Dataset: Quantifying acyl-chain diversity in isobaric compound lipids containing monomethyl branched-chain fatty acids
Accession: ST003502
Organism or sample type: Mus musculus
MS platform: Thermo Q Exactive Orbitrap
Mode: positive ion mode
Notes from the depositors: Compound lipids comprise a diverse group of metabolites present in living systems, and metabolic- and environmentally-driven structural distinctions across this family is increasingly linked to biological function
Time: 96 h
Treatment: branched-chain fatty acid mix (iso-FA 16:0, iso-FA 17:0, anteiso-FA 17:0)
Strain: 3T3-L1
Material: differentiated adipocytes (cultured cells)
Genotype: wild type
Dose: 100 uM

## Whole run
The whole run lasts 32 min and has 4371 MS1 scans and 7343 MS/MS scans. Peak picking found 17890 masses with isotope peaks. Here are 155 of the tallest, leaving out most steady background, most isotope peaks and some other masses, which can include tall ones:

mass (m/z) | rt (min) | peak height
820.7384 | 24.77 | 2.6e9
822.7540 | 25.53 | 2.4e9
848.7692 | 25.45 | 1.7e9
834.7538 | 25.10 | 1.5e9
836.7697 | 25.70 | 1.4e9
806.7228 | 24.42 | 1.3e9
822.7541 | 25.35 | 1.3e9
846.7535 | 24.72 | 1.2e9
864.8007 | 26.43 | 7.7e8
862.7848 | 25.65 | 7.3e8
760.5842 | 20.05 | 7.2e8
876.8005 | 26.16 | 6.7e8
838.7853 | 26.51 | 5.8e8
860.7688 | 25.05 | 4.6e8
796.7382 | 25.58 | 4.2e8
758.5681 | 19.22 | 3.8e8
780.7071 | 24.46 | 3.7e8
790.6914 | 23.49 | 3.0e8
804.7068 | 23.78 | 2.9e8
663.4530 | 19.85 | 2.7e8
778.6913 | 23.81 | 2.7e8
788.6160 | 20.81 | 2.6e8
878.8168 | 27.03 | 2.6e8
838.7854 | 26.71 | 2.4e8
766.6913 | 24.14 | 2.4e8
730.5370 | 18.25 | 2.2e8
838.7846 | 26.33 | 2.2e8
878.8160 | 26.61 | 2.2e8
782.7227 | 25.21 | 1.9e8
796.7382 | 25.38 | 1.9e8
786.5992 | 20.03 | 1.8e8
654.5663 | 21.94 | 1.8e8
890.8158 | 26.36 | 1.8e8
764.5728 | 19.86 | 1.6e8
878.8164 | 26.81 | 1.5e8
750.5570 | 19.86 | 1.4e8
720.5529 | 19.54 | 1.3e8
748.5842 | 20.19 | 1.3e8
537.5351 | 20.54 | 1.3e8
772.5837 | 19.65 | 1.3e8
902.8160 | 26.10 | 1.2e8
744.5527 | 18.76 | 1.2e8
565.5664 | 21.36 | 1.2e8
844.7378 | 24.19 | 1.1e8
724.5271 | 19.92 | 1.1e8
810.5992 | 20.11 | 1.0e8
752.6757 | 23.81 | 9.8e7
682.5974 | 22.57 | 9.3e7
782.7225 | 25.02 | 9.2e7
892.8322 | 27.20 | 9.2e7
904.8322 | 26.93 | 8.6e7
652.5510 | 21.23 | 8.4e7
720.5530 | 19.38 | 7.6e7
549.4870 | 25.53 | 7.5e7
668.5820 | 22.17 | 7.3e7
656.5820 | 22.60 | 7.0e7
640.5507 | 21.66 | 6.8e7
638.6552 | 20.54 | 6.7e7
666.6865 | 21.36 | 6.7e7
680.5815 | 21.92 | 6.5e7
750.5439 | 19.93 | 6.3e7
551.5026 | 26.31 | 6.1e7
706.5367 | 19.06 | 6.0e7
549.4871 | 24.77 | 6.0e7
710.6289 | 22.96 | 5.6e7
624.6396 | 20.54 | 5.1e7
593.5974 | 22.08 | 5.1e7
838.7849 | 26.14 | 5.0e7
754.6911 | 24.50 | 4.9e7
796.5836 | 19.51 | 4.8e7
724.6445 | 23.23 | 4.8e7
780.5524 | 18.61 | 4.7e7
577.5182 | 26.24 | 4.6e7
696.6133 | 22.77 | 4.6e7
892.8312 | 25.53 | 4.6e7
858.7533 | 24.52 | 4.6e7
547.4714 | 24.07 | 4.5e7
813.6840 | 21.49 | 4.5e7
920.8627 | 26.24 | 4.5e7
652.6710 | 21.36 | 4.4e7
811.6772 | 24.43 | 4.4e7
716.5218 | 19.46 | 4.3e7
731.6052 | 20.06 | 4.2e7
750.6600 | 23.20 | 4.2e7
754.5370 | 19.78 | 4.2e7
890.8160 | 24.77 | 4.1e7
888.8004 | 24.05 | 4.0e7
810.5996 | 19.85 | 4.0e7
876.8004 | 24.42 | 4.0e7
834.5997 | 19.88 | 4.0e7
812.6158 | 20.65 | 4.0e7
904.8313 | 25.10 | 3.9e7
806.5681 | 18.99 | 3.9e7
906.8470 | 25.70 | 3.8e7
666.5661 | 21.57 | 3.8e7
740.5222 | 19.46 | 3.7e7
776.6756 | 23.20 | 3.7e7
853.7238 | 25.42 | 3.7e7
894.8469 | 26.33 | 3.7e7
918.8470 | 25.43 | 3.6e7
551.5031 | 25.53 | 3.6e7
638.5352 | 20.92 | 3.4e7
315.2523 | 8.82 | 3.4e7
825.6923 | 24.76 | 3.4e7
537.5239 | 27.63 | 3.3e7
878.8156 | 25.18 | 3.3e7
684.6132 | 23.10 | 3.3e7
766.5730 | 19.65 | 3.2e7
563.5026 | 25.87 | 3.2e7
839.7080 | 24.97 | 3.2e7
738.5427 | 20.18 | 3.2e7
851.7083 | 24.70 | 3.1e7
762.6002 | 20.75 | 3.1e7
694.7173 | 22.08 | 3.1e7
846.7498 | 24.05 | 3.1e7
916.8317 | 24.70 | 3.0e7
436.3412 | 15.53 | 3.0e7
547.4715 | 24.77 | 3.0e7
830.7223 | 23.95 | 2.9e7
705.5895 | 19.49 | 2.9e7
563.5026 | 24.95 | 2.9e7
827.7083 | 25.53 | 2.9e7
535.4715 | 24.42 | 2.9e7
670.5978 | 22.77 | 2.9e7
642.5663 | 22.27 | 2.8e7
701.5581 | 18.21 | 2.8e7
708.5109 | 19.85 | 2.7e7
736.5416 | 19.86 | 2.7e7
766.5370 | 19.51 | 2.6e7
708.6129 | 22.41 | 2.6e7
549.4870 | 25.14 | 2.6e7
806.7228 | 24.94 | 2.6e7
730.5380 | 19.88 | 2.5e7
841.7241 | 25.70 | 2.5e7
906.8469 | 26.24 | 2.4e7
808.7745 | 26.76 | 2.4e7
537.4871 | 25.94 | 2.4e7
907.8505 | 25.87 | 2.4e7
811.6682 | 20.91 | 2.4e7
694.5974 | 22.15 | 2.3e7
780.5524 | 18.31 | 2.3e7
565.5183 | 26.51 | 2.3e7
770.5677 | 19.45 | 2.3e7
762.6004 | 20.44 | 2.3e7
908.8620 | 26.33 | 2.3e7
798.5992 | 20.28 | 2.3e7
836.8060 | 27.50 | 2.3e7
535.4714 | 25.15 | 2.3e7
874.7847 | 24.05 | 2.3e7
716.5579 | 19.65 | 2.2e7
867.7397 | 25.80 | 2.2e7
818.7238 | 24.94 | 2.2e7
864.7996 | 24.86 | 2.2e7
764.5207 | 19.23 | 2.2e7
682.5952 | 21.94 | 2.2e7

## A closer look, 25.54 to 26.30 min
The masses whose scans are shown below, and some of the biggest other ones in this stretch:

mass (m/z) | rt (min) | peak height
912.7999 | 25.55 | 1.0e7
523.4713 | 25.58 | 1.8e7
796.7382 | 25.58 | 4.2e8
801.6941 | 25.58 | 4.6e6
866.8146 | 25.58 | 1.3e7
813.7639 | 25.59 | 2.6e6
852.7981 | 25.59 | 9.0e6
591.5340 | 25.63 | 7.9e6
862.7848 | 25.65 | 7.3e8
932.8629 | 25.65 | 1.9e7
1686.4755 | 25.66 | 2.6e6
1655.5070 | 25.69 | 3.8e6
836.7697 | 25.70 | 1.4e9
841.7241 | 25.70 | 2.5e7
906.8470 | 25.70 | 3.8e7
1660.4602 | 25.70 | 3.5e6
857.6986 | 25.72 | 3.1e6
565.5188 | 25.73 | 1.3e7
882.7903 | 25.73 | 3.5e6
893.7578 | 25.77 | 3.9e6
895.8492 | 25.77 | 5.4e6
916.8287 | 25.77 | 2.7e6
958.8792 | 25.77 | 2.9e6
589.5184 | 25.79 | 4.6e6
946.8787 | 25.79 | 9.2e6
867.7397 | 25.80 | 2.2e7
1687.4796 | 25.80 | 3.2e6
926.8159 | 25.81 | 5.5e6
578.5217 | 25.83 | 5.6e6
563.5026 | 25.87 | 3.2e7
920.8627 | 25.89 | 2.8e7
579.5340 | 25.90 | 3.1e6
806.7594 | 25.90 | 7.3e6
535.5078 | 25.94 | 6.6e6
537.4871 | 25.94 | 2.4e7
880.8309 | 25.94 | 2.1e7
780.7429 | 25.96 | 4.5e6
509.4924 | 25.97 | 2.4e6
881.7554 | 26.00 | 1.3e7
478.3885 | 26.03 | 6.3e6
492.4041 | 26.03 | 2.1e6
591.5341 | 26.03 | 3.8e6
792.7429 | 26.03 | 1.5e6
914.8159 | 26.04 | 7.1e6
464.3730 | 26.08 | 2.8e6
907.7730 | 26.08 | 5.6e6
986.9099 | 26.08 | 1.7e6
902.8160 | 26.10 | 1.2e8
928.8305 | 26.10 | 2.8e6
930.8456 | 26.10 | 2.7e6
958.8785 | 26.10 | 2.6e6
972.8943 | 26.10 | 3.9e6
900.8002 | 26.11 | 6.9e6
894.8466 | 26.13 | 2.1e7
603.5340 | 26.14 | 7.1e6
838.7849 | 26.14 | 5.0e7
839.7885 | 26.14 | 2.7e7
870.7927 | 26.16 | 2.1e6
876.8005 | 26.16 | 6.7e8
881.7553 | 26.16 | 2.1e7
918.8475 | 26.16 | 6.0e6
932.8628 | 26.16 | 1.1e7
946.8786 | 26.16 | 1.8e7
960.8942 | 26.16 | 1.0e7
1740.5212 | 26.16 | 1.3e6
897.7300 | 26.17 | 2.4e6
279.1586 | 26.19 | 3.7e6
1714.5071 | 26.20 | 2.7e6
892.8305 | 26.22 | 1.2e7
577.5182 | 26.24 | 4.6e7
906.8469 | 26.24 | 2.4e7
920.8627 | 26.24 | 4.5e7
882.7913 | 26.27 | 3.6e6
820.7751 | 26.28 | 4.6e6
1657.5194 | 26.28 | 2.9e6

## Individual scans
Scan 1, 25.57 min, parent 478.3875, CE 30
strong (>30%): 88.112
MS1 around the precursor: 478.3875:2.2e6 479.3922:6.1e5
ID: Ion formula C29H52NO4+; adduct and structure open. Estimated probability 0.91. Likely class: Steroids and steroid derivatives. A better scan would help confirm this.
Peak formulas, by exact mass: 88.112 = C5H14N+

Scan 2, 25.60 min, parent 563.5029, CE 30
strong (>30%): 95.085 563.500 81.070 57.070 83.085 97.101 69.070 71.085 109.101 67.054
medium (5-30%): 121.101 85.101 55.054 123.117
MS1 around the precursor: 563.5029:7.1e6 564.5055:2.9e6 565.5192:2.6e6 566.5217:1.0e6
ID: Ion formula C36H67O4+; adduct and structure open. Estimated probability 0.99.
Peak formulas, by exact mass: 55.054 = C4H7+; 57.070 = C4H9+; 67.054 = C5H7+; 69.070 = C5H9+; 71.085 = C5H11+; 81.070 = C6H9+; 83.085 = C6H11+; 85.101 = C6H13+; 95.085 = C7H11+; 97.101 = C7H13+; 109.101 = C8H13+; 121.101 = C9H13+; 123.117 = C9H15+; 563.500 = C36H67O4+ (precursor)

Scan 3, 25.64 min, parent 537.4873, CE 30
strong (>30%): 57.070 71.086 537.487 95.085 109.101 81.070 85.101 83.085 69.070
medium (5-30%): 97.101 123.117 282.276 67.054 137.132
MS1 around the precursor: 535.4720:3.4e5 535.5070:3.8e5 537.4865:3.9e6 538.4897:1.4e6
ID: Ion formula C34H65O4+; adduct and structure open. Estimated probability 1.00. Likely class: Glycerolipids.
Peak formulas, by exact mass: 57.070 = C4H9+; 67.054 = C5H7+; 69.070 = C5H9+; 71.086 = C5H11+; 81.070 = C6H9+; 83.085 = C6H11+; 85.101 = C6H13+; 95.085 = C7H11+; 97.101 = C7H13+; 109.101 = C8H13+; 123.117 = C9H15+; 137.132 = C10H17+; 537.487 = C34H65O4+ (precursor)

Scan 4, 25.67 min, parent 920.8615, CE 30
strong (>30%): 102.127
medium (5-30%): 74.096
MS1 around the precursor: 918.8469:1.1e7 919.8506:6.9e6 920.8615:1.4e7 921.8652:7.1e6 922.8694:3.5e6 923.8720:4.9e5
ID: Best ion formula, uncertain: C58H114NO6+. Estimated probability 0.78.

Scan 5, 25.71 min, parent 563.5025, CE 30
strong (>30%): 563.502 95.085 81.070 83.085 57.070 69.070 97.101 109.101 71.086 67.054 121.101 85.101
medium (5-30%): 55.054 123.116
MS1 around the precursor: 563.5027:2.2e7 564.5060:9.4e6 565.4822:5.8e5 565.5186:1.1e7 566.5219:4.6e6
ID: Ion formula C36H67O4+; adduct and structure open. Estimated probability 0.99. Likely class: Glycerolipids.
Peak formulas, by exact mass: 55.054 = C4H7+; 57.070 = C4H9+; 67.054 = C5H7+; 69.070 = C5H9+; 71.086 = C5H11+; 81.070 = C6H9+; 83.085 = C6H11+; 85.101 = C6H13+; 95.085 = C7H11+; 97.101 = C7H13+; 109.101 = C8H13+; 121.101 = C9H13+; 123.116 = C9H15+; 563.502 = C36H67O4+ (precursor)

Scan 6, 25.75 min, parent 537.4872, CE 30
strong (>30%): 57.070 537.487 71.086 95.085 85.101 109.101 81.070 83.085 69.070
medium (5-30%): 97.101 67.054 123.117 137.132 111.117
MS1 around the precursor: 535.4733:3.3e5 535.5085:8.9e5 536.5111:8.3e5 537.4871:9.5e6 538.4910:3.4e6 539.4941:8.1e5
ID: Ion formula C34H65O4+; adduct and structure open. Estimated probability 1.00. Likely class: Glycerolipids.
Peak formulas, by exact mass: 57.070 = C4H9+; 67.054 = C5H7+; 69.070 = C5H9+; 71.086 = C5H11+; 81.070 = C6H9+; 83.085 = C6H11+; 85.101 = C6H13+; 95.085 = C7H11+; 97.101 = C7H13+; 109.101 = C8H13+; 111.117 = C8H15+; 123.117 = C9H15+; 137.132 = C10H17+; 537.487 = C34H65O4+ (precursor)

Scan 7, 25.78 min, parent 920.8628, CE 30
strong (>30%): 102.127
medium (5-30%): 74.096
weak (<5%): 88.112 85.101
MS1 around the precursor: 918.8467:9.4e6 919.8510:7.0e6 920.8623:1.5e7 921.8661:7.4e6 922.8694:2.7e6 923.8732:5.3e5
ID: Best ion formula, uncertain: C58H114NO6+. Estimated probability 0.84.

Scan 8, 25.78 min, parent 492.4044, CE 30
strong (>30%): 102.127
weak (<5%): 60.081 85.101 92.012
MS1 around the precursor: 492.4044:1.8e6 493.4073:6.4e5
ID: Best ion formula, uncertain: C30H54NO4+. Estimated probability 0.81.

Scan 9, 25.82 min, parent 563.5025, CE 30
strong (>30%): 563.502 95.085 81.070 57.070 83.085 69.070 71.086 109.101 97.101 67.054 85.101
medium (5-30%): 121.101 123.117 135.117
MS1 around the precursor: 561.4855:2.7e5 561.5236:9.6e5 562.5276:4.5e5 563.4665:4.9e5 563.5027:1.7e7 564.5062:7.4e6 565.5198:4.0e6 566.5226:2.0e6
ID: Ion formula C36H67O4+; adduct and structure open. Estimated probability 0.99. Likely class: Glycerolipids.
Peak formulas, by exact mass: 57.070 = C4H9+; 67.054 = C5H7+; 69.070 = C5H9+; 71.086 = C5H11+; 81.070 = C6H9+; 83.085 = C6H11+; 85.101 = C6H13+; 95.085 = C7H11+; 97.101 = C7H13+; 109.101 = C8H13+; 121.101 = C9H13+; 123.117 = C9H15+; 135.117 = C10H15+; 563.502 = C36H67O4+ (precursor)

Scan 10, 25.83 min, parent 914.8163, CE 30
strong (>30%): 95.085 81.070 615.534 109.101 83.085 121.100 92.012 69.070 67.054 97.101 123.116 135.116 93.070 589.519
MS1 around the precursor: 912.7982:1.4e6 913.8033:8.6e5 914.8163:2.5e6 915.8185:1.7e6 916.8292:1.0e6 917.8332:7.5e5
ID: Ion formula C58H108NO6+; adduct and structure open. Estimated probability 0.99. Likely class: Glycerolipids.
Peak formulas, by exact mass: 67.054 = C5H7+; 69.070 = C5H9+; 81.070 = C6H9+; 83.085 = C6H11+; 93.070 = C7H9+; 95.085 = C7H11+; 97.101 = C7H13+; 109.101 = C8H13+; 121.100 = C9H13+; 123.116 = C9H15+; 135.116 = C10H15+; 589.519 = C38H69O4+; 615.534 = C40H71O4+

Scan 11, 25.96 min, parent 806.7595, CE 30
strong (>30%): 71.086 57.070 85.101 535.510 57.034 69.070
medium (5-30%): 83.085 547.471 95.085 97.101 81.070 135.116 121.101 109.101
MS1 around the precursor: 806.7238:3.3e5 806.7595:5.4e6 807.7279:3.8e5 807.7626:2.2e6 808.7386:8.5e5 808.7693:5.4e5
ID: Likely formula C51H96O5 ([M+NH4]+, ion C51H100NO5+). Estimated probability 0.92. Likely class: Glycerolipids.
Peak formulas, by exact mass: 57.034 = C3H5O+; 57.070 = C4H9+; 69.070 = C5H9+; 71.086 = C5H11+; 81.070 = C6H9+; 83.085 = C6H11+; 85.101 = C6H13+; 95.085 = C7H11+; 97.101 = C7H13+; 109.101 = C8H13+; 121.101 = C9H13+; 135.116 = C10H15+

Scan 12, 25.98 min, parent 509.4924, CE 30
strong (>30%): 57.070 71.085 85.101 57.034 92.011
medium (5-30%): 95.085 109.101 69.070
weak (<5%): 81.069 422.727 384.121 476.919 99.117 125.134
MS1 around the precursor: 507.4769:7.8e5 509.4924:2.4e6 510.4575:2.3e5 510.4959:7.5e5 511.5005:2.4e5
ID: Best ion formula, uncertain: C33H65O3+. Estimated probability 0.80.
Peak formulas, by exact mass: 57.034 = C3H5O+; 57.070 = C4H9+; 69.070 = C5H9+; 71.085 = C5H11+; 81.069 = C6H9+; 85.101 = C6H13+; 95.085 = C7H11+; 109.101 = C8H13+

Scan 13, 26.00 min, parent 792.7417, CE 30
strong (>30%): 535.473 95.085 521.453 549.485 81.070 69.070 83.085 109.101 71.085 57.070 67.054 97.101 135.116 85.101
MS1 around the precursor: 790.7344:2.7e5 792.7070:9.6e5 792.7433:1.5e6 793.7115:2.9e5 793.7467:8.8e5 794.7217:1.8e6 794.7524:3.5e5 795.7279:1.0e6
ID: Ion formula C50H98NO5+; adduct and structure open. Estimated probability 0.96. Likely class: Glycerolipids.
Peak formulas, by exact mass: 57.070 = C4H9+; 67.054 = C5H7+; 69.070 = C5H9+; 71.085 = C5H11+; 81.070 = C6H9+; 83.085 = C6H11+; 85.101 = C6H13+; 95.085 = C7H11+; 97.101 = C7H13+; 109.101 = C8H13+; 135.116 = C10H15+; 549.485 = C35H65O4+

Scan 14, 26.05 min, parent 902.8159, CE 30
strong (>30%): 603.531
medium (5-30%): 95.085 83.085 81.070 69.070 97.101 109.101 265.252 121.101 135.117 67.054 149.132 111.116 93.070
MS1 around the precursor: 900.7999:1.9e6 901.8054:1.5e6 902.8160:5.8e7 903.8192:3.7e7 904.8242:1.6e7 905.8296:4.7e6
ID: triacylglycerol; TG 54:3; C57H104O6; [M+NH4]+.
Peak formulas, by exact mass: 67.054 = C5H7+; 69.070 = C5H9+; 81.070 = C6H9+; 83.085 = C6H11+; 93.070 = C7H9+; 95.085 = C7H11+; 97.101 = C7H13+; 109.101 = C8H13+; 111.116 = C8H15+; 121.101 = C9H13+; 135.117 = C10H15+; 149.132 = C11H17+; 265.252 = C18H33O+

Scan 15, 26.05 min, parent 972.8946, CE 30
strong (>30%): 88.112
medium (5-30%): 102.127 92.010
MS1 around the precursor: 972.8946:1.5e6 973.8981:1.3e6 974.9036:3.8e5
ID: Best ion formula, uncertain: C62H118NO6+. Estimated probability 0.59.

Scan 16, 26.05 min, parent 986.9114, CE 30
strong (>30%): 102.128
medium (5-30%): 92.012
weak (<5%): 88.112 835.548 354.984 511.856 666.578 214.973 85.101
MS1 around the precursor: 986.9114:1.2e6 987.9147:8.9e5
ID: Best ion formula, uncertain: C63H120NO6+. Estimated probability 0.79.

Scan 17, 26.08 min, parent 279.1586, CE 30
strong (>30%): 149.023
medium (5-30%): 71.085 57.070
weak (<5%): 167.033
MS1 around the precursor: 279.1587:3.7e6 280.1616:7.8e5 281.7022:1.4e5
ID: Tentatively MEHP, CCCCC(CC)COC(=O)c1ccccc1C(=O)O (C16H22O4, [M+H]+). Estimated probability 0.67.
Peak formulas, by exact mass: 57.070 = C4H9+; 71.085 = C5H11+; 149.023 = C8H5O3+; 167.033 = C8H7O4+
Ranked candidates for C16H22O4 [M+H]+: 0.67 MEHP, CCCCC(CC)COC(=O)c1ccccc1C(=O)O; 0.04 Octyl hydrogen phthalate, CCCCCCCCOC(=O)c1ccccc1C(=O)O; 0.29 other

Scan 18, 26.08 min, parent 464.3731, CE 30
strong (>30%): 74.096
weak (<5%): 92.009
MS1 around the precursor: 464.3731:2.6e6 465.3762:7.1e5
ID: Best ion formula, uncertain: C28H50NO4+. Estimated probability 0.67. Likely class: Steroids and steroid derivatives.
Peak formulas, by exact mass: 74.096 = C4H12N+

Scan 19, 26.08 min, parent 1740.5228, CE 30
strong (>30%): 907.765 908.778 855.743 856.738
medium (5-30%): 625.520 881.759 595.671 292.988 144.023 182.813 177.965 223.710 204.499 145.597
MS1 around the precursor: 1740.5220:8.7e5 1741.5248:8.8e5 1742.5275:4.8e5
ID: Best ion formula, uncertain: C110H204NaO12+. Another ion of the same compound would help confirm this. Much of the strong signal is not assigned to this ion.

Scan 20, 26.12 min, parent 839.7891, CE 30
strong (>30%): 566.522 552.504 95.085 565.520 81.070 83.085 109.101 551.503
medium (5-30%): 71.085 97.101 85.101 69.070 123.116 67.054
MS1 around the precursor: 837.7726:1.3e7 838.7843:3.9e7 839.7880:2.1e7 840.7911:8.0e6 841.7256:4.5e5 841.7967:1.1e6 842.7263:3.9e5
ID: Ion formula C52H104NO6+; adduct and structure open. Estimated probability 0.96. Likely class: Glycerolipids. What was isolated is the M+1 isotope of that ion.

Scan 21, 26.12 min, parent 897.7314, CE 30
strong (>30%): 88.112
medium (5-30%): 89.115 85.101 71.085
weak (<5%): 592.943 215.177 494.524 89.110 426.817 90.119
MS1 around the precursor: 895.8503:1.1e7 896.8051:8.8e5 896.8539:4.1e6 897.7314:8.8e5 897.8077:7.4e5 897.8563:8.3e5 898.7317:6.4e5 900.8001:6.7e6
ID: Best ion formula, uncertain: C55H102KO6+. Another ion of the same compound would help confirm this. Much of the strong signal is not assigned to this ion. The spectrum may be mixed.

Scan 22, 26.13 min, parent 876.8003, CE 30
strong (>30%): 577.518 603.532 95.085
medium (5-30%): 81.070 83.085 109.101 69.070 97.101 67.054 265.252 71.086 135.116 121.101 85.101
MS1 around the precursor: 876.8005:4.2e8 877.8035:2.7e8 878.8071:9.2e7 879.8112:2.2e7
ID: Appears at about the same time as scan 21, and the two masses fit one molecule, C55H102O6, as [M+K]+ there and [M+NH4]+ here. Lipid: TG 52:2 (C55H102O6, [M+NH4]+).
Peak formulas, by exact mass: 67.054 = C5H7+; 69.070 = C5H9+; 71.086 = C5H11+; 81.070 = C6H9+; 83.085 = C6H11+; 85.101 = C6H13+; 95.085 = C7H11+; 97.101 = C7H13+; 109.101 = C8H13+; 121.101 = C9H13+; 135.116 = C10H15+; 265.252 = C18H33O+; 577.518 = C37H69O4+; 603.532 = C39H71O4+

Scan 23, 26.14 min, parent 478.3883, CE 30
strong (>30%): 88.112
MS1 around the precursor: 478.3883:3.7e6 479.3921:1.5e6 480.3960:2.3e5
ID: Best ion formula, uncertain: C29H52NO4+. Estimated probability 0.77.
Peak formulas, by exact mass: 88.112 = C5H14N+

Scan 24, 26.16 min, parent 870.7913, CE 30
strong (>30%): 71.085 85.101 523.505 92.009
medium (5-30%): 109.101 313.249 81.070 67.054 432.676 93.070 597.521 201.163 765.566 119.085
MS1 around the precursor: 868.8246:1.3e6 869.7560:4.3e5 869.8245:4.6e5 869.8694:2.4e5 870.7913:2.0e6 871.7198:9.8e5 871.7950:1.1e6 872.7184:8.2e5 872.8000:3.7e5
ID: Best ion formula, uncertain: C56H104NO5+. Another ion of the same compound would help confirm this. Estimated probability 0.61.
Peak formulas, by exact mass: 67.054 = C5H7+; 71.085 = C5H11+; 81.070 = C6H9+; 85.101 = C6H13+; 93.070 = C7H9+; 109.101 = C8H13+; 119.085 = C9H11+; 201.163 = C15H21+; 597.521 = C40H69O3+

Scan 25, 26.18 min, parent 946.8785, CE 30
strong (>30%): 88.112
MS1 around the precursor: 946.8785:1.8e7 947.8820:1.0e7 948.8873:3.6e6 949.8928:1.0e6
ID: Best ion formula, uncertain: C60H116NO6+. A better scan would help confirm this. Estimated probability 0.80.

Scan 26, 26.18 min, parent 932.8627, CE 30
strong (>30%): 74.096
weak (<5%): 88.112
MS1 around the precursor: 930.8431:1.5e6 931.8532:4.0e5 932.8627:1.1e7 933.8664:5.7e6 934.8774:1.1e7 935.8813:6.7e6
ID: Ion formula C59H114NO6+; adduct and structure open. Estimated probability 0.96. Likely class: Glycerolipids.

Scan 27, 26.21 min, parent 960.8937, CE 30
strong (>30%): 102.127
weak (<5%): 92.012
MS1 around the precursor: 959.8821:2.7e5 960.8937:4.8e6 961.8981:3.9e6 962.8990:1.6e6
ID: Best ion formula, uncertain: C61H118NO6+. Estimated probability 0.59.

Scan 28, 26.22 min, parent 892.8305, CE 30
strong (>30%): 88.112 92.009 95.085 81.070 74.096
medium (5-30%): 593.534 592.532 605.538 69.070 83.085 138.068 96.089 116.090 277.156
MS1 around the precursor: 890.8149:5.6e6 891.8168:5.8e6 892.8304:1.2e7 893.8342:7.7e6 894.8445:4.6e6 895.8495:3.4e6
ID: Best ion formula, uncertain: C56H110NO6+. Estimated probability 0.83.
Peak formulas, by exact mass: 69.070 = C5H9+; 74.096 = C4H12N+; 81.070 = C6H9+; 83.085 = C6H11+; 88.112 = C5H14N+; 95.085 = C7H11+; 138.068 = C8H10O2+•; 605.538 = C38H71NO4+•

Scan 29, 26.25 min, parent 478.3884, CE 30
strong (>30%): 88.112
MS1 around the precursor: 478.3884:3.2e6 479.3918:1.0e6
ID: Best ion formula, uncertain: C29H52NO4+. Estimated probability 0.89.
Peak formulas, by exact mass: 88.112 = C5H14N+

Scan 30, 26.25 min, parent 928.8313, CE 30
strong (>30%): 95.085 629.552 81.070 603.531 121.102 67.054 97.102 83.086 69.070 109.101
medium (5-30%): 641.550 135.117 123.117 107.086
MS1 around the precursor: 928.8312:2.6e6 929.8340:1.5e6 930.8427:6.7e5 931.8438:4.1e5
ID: Likely formula C59H106O6 ([M+NH4]+, ion C59H110NO6+). Estimated probability 0.97.
Peak formulas, by exact mass: 67.054 = C5H7+; 69.070 = C5H9+; 81.070 = C6H9+; 83.086 = C6H11+; 95.085 = C7H11+; 97.102 = C7H13+; 107.086 = C8H11+; 109.101 = C8H13+; 121.102 = C9H13+; 123.117 = C9H15+; 135.117 = C10H15+; 641.550 = C42H73O4+

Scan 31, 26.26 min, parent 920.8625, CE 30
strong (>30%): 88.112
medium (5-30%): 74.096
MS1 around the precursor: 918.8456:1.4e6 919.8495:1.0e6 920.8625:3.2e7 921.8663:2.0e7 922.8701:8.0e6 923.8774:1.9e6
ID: Ion formula C58H114NO6+; adduct and structure open. Estimated probability 0.92. Likely class: Glycerolipids.

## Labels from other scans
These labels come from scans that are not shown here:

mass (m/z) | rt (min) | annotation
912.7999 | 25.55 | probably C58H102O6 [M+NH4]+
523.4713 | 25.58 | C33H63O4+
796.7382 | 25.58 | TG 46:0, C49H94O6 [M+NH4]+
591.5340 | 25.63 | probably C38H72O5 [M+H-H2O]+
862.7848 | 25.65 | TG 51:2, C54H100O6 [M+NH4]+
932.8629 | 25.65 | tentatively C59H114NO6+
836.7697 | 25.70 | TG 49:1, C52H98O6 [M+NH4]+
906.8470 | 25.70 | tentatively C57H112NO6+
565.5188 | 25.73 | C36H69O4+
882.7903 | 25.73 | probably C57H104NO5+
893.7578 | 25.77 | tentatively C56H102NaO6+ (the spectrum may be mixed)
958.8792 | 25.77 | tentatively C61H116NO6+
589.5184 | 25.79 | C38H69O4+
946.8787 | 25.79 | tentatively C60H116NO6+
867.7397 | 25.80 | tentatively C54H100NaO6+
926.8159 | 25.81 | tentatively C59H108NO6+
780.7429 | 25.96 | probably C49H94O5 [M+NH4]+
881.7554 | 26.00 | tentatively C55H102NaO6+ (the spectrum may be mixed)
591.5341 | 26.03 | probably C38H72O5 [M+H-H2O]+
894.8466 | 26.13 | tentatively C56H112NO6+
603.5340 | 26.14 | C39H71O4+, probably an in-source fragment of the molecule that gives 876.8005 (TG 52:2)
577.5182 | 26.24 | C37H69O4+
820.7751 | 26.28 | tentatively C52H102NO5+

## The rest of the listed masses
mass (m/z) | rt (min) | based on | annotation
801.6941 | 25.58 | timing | probably [M+Na]+ of the molecule that gives 796.7382 (TG 46:0)
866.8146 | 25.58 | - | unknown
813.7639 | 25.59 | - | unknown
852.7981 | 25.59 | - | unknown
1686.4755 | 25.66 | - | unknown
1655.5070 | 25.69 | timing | probably [2M+NH4]+ of the molecule that gives 836.7697 (TG 49:1)
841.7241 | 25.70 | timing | probably [M+Na]+ of the molecule that gives 836.7697 (TG 49:1)
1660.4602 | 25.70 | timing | probably [2M+Na]+ of the molecule that gives 836.7697 (TG 49:1)
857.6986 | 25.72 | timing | probably [M+K]+ of the molecule that gives 836.7697 (TG 49:1)
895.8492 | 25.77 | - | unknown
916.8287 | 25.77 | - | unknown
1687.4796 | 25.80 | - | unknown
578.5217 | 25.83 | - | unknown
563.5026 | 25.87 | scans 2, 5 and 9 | C36H67O4+
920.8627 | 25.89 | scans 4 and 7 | tentatively C58H114NO6+
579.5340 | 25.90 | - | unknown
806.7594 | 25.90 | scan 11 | probably C51H96O5 [M+NH4]+
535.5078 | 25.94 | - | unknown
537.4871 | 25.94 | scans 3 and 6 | C34H65O4+
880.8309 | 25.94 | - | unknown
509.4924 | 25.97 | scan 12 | tentatively C33H65O3+
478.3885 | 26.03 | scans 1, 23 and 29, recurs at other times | probably C29H52NO4+ (perhaps background, or a peak's tail)
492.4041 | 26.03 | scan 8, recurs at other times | tentatively C30H54NO4+ (perhaps background, or a peak's tail)
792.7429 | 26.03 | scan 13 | C50H98NO5+
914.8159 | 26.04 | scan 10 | C58H108NO6+
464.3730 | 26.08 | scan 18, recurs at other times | tentatively C28H50NO4+ (perhaps background, or a peak's tail)
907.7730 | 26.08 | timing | probably [M+Na]+ of the molecule that gives 902.8160 (TG 54:3)
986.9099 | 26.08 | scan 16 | tentatively C63H120NO6+
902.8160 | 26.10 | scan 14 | TG 54:3, C57H104O6 [M+NH4]+
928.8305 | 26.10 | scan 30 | probably C59H106O6 [M+NH4]+
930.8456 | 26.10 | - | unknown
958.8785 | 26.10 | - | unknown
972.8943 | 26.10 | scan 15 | tentatively C62H118NO6+
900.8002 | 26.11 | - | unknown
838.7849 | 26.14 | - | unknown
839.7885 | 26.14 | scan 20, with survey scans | probably an isotope peak of 838.7849
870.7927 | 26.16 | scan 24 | tentatively C56H104NO5+
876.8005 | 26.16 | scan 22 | TG 52:2, C55H102O6 [M+NH4]+
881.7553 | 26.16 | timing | probably [M+Na]+ of the molecule that gives 876.8005 (TG 52:2)
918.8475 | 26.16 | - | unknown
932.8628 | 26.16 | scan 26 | C59H114NO6+
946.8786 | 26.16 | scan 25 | tentatively C60H116NO6+
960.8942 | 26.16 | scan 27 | tentatively C61H118NO6+
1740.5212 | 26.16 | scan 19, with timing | probably [2M+Na]+ of the molecule that gives 876.8005 (TG 52:2)
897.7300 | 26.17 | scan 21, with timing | probably [M+K]+ of the molecule that gives 876.8005 (TG 52:2)
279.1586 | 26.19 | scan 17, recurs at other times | tentatively MEHP, C16H22O4 [M+H]+, usually a lab contaminant (perhaps background, or a peak's tail)
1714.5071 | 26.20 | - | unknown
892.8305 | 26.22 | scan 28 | tentatively C56H110NO6+
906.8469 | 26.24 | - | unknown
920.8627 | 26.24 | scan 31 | C58H114NO6+
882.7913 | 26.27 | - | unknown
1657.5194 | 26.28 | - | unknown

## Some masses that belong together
- At 25.58 min, 2 masses probably come from one molecule, TG 46:0 (C49H94O6): 796.7382 [M+NH4]+ and 801.6941 [M+Na]+.
- At 25.70 min, 5 masses probably come from one molecule, TG 49:1 (C52H98O6): 836.7697 [M+NH4]+, 841.7241 [M+Na]+, 857.6986 [M+K]+, 1660.4602 [2M+Na]+ and 1655.5070 [2M+NH4]+.
- At 26.10 min, 2 masses probably come from one molecule, TG 54:3 (C57H104O6): 902.8160 [M+NH4]+ and 907.7730 [M+Na]+.
- At 26.16 min, 5 masses probably come from one molecule, TG 52:2 (C55H102O6): 876.8005 [M+NH4]+, 881.7553 [M+Na]+, 897.7300 [M+K]+, 1740.5212 [2M+Na]+ and 603.5340 fragment.